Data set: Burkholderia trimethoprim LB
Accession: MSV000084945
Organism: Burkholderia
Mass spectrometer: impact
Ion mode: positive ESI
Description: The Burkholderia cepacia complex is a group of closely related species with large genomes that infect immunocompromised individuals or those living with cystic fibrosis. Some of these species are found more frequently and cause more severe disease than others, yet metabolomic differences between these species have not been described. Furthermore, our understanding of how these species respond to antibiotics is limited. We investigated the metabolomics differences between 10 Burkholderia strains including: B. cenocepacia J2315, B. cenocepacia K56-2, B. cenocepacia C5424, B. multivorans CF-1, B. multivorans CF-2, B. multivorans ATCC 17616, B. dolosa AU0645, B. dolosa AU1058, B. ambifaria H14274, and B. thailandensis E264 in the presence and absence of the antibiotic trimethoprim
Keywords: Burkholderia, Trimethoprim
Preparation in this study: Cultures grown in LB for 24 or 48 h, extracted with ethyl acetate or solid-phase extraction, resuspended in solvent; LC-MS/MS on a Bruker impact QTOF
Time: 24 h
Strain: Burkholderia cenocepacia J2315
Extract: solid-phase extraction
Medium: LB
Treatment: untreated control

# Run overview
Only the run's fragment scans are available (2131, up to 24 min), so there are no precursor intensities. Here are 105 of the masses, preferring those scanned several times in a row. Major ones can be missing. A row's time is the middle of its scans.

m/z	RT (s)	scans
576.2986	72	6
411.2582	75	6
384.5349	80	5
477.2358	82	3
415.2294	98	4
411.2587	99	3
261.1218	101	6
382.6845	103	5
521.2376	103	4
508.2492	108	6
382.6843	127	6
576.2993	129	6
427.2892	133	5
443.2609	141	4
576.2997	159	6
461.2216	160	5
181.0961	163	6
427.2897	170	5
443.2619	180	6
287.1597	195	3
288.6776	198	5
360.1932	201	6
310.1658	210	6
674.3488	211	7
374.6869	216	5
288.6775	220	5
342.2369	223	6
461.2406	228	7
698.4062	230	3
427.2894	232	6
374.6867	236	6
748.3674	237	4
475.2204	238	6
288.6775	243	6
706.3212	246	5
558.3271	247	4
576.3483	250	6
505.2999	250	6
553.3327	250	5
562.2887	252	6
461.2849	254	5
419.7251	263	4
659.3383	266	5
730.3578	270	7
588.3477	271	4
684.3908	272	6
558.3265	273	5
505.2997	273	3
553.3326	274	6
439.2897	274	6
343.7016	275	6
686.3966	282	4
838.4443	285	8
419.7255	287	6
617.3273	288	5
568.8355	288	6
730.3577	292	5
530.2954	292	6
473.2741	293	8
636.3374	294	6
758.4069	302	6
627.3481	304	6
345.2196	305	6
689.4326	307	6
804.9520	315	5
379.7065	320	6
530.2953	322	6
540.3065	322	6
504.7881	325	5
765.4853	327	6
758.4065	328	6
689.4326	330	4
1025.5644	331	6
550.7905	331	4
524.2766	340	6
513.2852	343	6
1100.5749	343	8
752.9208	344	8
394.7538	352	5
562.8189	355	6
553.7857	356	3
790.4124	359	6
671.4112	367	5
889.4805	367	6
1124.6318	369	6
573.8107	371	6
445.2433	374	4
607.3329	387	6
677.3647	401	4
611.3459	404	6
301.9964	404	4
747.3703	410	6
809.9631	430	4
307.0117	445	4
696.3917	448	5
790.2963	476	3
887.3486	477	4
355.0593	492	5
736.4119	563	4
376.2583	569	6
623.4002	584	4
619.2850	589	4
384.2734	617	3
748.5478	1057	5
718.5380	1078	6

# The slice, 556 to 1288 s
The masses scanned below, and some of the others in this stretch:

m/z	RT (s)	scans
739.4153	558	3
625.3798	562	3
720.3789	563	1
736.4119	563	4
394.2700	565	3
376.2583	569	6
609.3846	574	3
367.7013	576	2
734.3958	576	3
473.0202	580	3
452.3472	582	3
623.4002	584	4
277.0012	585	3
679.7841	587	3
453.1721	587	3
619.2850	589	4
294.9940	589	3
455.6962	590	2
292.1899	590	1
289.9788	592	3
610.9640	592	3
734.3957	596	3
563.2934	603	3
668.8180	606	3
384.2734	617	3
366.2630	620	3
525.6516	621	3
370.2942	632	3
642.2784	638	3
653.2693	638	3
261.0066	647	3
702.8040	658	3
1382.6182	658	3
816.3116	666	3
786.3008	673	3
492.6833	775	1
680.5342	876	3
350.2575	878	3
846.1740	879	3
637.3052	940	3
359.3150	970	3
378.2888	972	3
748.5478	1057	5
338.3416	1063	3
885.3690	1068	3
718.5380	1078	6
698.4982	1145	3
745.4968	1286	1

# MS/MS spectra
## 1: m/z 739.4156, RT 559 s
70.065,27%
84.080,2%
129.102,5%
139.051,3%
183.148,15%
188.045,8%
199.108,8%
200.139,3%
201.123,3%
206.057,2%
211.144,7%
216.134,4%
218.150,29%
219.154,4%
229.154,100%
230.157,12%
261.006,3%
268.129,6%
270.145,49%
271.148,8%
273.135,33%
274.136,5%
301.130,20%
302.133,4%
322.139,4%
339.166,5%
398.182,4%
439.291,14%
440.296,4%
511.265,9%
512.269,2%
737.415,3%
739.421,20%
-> Likely formula C37H54N8O8 ([M+H]+, ion C37H55N8O8+). A better scan would help confirm this. Estimated probability 0.73.
Fragment ions:
70.065 C4H8N+
129.102 C6H13N2O+
188.045 C9H6N3O2+
199.108 C9H15N2O3+
211.144 C11H19N2O2+
216.134 C9H18N3O3+
218.150 C9H20N3O3+
273.135 C14H17N4O2+
301.130 C15H17N4O3+

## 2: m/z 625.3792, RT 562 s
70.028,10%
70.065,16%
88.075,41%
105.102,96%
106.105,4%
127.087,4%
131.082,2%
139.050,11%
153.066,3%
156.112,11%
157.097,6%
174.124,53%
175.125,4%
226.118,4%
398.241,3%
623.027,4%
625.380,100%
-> Fragments with one fitting formula: 156.112 C7H14N3O+, 139.050 C6H7N2O2+, 105.102 C4H13N2O+, 88.075 C4H10NO+, 70.065 C4H8N+, 70.028 C3H4NO+.

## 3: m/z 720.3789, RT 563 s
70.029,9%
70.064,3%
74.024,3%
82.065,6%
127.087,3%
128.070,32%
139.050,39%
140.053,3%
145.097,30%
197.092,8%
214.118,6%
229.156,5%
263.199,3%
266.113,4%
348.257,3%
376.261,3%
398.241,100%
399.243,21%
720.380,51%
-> Fragments with one fitting formula: 145.097 C6H13N2O2+, 139.050 C6H7N2O2+, 82.065 C5H8N+, 70.029 C3H4NO+.

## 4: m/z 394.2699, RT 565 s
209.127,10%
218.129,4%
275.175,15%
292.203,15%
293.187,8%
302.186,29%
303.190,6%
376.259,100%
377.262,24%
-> Likely formula C21H35N3O4 ([M+H]+, ion C21H36N3O4+). Estimated probability 0.81.
Structure candidates for C21H35N3O4 [M+H]+, most likely first:
CC(C)(C)C(=O)NCC1OC(Cc2cc(CN3CCCCC3)on2)CCC1O (in silico), p=0.10
other, p=0.90
Fragment ions:
209.127 C11H17N2O2+ loss of C10H19NO2
218.129 C12H16N3O+ loss of C9H20O3
275.175 C16H23N2O2+ loss of C5H13NO2
293.187 C16H25N2O3+ loss of C5H11NO
302.186 C19H26O3+•
376.259 C21H34N3O3+ loss of H2O

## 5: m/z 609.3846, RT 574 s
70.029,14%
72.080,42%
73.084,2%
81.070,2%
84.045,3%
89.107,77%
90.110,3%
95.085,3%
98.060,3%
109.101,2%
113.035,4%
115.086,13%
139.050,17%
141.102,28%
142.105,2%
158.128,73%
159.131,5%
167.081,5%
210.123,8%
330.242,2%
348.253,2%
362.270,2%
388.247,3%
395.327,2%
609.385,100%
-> Fragments with one fitting formula: 115.086 C5H11N2O+, 89.107 C4H13N2+, 72.080 C4H10N+, 70.029 C3H4NO+.

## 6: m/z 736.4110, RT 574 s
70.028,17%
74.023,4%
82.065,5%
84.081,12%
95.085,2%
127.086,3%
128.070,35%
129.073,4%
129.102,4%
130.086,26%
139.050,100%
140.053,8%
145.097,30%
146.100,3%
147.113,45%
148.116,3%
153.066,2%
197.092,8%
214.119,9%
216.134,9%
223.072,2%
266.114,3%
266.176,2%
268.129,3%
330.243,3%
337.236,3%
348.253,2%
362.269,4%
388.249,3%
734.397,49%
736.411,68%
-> Fragments with one fitting formula: 145.097 C6H13N2O2+, 139.050 C6H7N2O2+, 84.081 C5H10N+, 82.065 C5H8N+, 70.028 C3H4NO+.

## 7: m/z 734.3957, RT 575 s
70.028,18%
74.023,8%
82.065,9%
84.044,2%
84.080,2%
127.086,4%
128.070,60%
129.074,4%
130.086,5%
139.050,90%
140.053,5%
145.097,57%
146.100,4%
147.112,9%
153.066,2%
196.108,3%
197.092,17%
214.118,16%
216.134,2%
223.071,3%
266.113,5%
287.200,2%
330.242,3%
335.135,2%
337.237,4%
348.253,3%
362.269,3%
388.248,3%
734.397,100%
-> Fragments with one fitting formula: 147.112 C6H15N2O2+, 145.097 C6H13N2O2+, 139.050 C6H7N2O2+, 82.065 C5H8N+, 74.023 C2H4NO2+, 70.028 C3H4NO+.

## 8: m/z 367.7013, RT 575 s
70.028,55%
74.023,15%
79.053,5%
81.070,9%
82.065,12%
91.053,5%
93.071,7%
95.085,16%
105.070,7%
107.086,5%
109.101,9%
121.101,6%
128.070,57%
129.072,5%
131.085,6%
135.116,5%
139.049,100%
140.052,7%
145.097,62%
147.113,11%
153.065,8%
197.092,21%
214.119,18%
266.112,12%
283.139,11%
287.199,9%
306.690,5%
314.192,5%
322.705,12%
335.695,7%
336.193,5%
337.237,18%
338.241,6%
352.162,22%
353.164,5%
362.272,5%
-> Fragments with one fitting formula: 139.049 C6H7N2O2+, 135.116 C10H15+, 131.085 C10H11+, 121.101 C9H13+, 109.101 C8H13+, 105.070 C8H9+, 95.085 C7H11+, 93.071 C7H9+, 82.065 C5H8N+, 81.070 C6H9+, 74.023 C2H4NO2+, 70.028 C3H4NO+.

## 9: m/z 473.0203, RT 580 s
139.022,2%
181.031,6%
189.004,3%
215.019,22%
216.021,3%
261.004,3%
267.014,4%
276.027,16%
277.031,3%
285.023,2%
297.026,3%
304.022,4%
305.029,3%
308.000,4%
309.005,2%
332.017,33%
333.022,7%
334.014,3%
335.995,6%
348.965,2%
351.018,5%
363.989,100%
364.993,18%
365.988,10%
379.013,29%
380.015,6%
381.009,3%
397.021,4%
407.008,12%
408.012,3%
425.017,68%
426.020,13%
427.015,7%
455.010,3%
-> Likely iron adduct ion: FeC14H20NO12Na+. Estimated probability 0.61.

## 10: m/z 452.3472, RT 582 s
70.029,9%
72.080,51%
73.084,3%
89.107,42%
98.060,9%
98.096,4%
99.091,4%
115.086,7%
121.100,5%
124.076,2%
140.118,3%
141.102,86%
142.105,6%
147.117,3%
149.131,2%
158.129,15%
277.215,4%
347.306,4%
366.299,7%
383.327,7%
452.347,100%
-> Fragments with one fitting formula: 121.100 C9H13+, 115.086 C5H11N2O+, 89.107 C4H13N2+, 72.080 C4H10N+, 70.029 C3H4NO+. Tentative formulas, best first: C25H46N3O4+, score 0.39.

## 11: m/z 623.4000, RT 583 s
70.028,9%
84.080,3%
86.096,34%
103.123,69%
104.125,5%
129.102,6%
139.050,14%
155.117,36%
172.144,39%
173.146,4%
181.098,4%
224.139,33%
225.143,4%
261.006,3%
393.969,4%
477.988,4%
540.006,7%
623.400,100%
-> Fragments with one fitting formula: 139.050 C6H7N2O2+, 103.123 C5H15N2+, 86.096 C5H12N+, 70.028 C3H4NO+.

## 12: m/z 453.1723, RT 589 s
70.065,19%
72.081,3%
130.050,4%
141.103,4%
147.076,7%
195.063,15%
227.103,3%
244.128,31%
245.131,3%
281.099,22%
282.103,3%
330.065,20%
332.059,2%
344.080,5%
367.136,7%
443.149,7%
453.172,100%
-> Fragments with one fitting formula: 141.103 C7H13N2O+, 130.050 C5H8NO3+, 72.081 C4H10N+, 70.065 C4H8N+.

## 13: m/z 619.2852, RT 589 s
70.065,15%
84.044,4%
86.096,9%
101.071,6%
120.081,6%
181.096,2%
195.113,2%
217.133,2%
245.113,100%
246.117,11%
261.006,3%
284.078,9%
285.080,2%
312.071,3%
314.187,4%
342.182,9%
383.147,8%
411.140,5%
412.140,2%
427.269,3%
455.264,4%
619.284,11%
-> Fragments with one fitting formula: 120.081 C8H10N+, 101.071 C4H9N2O+, 86.096 C5H12N+, 70.065 C4H8N+.

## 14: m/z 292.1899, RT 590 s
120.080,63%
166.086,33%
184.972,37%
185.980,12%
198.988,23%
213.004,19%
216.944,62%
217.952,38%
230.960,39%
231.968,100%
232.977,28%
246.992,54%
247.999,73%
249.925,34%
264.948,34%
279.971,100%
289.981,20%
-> Composition C17H26NO3+; not identified further. A better scan would help confirm this. Much of the strong signal is not assigned to this ion.

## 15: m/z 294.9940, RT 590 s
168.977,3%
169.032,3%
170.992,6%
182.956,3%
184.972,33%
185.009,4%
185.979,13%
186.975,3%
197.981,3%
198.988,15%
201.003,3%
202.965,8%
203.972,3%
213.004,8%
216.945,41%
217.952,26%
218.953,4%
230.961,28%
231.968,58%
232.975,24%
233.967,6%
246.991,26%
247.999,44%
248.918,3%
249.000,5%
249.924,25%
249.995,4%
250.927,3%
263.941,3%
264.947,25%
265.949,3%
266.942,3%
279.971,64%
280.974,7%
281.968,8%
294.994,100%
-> Likely inorganic or metal-containing ion. Estimated probability 0.80.

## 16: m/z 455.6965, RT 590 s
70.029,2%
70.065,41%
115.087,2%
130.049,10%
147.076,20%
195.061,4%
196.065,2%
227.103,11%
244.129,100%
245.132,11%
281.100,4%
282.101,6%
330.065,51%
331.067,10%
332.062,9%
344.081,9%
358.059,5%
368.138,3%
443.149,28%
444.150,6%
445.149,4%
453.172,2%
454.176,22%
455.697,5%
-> Fragments with one fitting formula: 147.076 C5H11N2O3+, 130.049 C5H8NO3+, 70.065 C4H8N+.

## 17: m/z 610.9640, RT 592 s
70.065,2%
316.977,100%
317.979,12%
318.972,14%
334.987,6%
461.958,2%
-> Likely inorganic or metal-containing ion. Estimated probability 0.80.

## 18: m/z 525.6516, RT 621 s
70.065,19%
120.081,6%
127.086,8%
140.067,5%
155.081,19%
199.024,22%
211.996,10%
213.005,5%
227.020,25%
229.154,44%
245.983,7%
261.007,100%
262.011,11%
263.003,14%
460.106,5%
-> Fragments with one fitting formula: 120.081 C8H10N+, 70.065 C4H8N+.

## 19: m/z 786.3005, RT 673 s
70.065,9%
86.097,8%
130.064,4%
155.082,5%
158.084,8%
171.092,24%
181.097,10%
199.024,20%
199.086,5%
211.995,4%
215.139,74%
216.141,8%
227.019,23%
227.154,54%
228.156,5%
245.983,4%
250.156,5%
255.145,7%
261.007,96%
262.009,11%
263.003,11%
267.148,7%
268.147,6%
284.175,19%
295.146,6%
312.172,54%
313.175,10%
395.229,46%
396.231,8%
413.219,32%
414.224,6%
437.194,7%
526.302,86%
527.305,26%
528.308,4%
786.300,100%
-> Fragments with one fitting formula: 86.097 C5H12N+, 70.065 C4H8N+.

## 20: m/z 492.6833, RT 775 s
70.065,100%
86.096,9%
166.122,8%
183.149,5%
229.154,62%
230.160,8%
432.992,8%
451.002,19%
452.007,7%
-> Fragments with one fitting formula: 86.096 C5H12N+, 70.065 C4H8N+.

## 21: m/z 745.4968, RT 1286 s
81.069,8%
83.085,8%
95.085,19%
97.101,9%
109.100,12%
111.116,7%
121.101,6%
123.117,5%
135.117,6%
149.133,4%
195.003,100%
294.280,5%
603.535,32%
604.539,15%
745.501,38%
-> Likely formula C38H75O10P ([M+Na]+, ion C38H75NaO10P+). Estimated probability 0.73.
Fragment ions:
81.069 C6H9+
83.085 C6H11+
95.085 C7H11+
97.101 C7H13+
109.100 C8H13+
111.116 C8H15+
121.101 C9H13+
123.117 C9H15+
135.117 C10H15+
149.133 C11H17+
195.003 C3H9NaO6P+
603.535 C37H72NaO4+ loss of CH3O6P
745.501 C38H75NaO10P+ (precursor)

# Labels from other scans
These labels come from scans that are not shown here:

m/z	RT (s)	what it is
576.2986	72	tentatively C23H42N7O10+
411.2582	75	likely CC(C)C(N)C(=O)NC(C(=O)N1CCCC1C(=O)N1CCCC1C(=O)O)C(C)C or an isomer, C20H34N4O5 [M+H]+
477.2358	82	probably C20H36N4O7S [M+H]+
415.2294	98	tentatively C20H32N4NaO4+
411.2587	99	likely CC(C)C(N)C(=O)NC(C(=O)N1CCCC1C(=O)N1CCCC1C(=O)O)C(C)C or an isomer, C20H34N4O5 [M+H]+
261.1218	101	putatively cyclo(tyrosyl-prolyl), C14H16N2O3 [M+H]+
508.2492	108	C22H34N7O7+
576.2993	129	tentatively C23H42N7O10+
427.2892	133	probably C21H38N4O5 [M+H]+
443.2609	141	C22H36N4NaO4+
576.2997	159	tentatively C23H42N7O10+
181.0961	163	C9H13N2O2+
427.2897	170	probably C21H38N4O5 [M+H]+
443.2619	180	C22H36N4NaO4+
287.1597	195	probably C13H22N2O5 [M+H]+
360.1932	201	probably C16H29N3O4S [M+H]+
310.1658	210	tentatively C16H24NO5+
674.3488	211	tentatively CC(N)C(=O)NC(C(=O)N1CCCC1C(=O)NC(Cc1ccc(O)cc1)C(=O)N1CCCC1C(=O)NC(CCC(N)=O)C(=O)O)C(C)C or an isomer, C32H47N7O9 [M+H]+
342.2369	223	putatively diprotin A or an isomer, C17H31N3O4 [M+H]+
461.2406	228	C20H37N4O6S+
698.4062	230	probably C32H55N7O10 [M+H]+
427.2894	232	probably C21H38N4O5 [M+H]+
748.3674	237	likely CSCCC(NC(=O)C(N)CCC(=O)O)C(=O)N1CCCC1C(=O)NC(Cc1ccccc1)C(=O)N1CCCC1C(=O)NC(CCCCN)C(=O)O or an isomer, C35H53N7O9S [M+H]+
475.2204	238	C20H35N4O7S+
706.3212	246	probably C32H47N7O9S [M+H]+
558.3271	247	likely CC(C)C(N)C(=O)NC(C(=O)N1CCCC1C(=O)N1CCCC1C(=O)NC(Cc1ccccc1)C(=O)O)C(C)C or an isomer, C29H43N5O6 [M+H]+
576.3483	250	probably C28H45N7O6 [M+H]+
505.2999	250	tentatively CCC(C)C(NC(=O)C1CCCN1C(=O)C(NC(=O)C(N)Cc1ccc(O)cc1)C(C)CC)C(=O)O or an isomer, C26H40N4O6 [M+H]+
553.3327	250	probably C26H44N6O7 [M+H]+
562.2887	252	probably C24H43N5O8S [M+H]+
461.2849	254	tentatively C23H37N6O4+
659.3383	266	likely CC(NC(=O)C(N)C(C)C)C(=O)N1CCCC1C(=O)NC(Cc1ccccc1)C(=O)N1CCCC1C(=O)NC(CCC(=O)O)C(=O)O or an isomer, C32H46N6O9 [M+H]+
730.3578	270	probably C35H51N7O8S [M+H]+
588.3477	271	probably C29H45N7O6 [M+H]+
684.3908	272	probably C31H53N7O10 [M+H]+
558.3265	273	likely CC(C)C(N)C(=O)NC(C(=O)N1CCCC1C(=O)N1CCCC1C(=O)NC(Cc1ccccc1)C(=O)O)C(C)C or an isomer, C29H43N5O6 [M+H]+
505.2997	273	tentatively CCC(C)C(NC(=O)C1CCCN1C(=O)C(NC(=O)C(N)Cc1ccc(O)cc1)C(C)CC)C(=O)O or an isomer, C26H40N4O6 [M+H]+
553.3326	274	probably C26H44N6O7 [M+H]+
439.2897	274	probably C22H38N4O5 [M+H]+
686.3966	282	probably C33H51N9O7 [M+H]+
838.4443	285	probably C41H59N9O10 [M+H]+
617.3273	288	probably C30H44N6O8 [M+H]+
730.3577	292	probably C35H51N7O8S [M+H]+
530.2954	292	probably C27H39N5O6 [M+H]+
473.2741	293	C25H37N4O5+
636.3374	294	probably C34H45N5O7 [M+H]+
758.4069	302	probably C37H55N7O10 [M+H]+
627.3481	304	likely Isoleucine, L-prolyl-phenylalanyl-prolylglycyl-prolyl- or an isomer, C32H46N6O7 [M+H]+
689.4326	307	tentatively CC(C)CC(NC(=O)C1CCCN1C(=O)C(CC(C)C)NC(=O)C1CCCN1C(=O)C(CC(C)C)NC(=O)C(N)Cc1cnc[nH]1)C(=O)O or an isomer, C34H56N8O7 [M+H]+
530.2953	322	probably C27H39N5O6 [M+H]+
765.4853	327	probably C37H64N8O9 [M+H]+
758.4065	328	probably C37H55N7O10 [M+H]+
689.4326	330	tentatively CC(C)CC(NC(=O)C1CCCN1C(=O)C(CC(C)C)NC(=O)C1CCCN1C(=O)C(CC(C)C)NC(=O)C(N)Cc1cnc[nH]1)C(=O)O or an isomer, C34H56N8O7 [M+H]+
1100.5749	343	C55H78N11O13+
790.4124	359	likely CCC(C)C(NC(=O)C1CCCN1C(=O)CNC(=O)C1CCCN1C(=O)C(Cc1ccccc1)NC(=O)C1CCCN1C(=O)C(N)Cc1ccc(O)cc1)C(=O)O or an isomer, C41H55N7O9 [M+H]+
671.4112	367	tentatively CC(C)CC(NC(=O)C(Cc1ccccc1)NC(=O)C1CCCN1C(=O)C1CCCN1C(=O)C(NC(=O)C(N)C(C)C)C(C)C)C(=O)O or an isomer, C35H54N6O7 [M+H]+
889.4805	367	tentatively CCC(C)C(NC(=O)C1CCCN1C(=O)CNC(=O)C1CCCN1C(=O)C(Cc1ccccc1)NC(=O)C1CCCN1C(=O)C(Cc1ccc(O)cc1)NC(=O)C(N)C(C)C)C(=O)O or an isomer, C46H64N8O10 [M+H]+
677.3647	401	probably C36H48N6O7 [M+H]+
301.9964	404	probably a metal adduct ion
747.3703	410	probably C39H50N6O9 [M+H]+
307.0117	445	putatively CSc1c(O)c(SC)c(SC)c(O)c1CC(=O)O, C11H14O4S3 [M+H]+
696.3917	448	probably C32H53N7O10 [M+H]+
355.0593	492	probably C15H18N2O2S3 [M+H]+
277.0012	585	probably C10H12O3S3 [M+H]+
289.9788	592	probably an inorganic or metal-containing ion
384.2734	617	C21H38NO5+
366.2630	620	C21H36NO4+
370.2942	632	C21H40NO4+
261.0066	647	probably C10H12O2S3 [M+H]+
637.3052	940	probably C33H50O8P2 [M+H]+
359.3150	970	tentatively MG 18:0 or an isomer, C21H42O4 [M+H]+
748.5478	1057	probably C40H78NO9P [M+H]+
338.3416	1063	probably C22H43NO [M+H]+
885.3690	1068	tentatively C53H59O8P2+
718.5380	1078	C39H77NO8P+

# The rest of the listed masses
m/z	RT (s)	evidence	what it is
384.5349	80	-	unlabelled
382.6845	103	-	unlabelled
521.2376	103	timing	probably [2M+H]+ of the molecule that gives 261.1218 (putatively cyclo(tyrosyl-prolyl))
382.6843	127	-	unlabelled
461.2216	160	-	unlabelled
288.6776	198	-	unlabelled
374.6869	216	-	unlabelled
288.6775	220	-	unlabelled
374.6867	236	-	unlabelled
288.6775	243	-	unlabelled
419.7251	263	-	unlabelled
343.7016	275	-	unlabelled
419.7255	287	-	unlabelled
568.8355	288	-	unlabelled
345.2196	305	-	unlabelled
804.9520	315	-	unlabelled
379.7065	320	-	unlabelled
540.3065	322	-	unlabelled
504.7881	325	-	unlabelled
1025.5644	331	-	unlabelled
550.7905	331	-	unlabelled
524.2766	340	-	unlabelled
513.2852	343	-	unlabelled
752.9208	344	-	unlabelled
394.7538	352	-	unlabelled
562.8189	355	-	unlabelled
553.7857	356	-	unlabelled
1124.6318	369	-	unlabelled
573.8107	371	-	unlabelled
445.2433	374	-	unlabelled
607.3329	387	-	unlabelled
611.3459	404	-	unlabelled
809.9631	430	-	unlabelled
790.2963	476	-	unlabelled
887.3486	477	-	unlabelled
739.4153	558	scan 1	probably C37H54N8O8 [M+H]+
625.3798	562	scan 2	unlabelled
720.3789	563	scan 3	unlabelled
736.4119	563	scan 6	unlabelled
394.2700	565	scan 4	probably C21H35N3O4 [M+H]+
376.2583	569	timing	probably [M+H-H2O]+ of the molecule that gives 394.2700 (C21H35N3O4)
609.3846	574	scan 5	unlabelled
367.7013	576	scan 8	unlabelled
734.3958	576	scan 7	unlabelled
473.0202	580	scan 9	probably an iron adduct ion
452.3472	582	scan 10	unlabelled
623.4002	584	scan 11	unlabelled
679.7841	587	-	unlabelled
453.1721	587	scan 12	unlabelled
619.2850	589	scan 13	unlabelled
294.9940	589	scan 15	probably an inorganic or metal-containing ion
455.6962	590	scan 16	unlabelled
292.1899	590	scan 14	probably C17H26NO3+ (the spectrum may be mixed)
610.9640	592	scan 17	probably an inorganic or metal-containing ion
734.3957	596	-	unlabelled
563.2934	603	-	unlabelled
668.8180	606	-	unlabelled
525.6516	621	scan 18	unlabelled
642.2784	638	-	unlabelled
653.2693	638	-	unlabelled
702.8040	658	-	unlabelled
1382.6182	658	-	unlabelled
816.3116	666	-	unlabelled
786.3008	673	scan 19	unlabelled
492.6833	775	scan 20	unlabelled
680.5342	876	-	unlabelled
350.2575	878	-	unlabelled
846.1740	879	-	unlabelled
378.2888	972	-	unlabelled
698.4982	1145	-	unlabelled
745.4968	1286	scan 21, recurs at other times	probably C38H75O10P [M+Na]+ (perhaps background, or a peak's tail)

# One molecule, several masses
- At 101 s, 2 masses probably come from one molecule, putatively cyclo(tyrosyl-prolyl) (C14H16N2O3): 261.1218 [M+H]+ and 521.2376 [2M+H]+.
- At 565 s, 2 masses probably come from one molecule, C21H35N3O4: 394.2700 [M+H]+ and 376.2583 [M+H-H2O]+.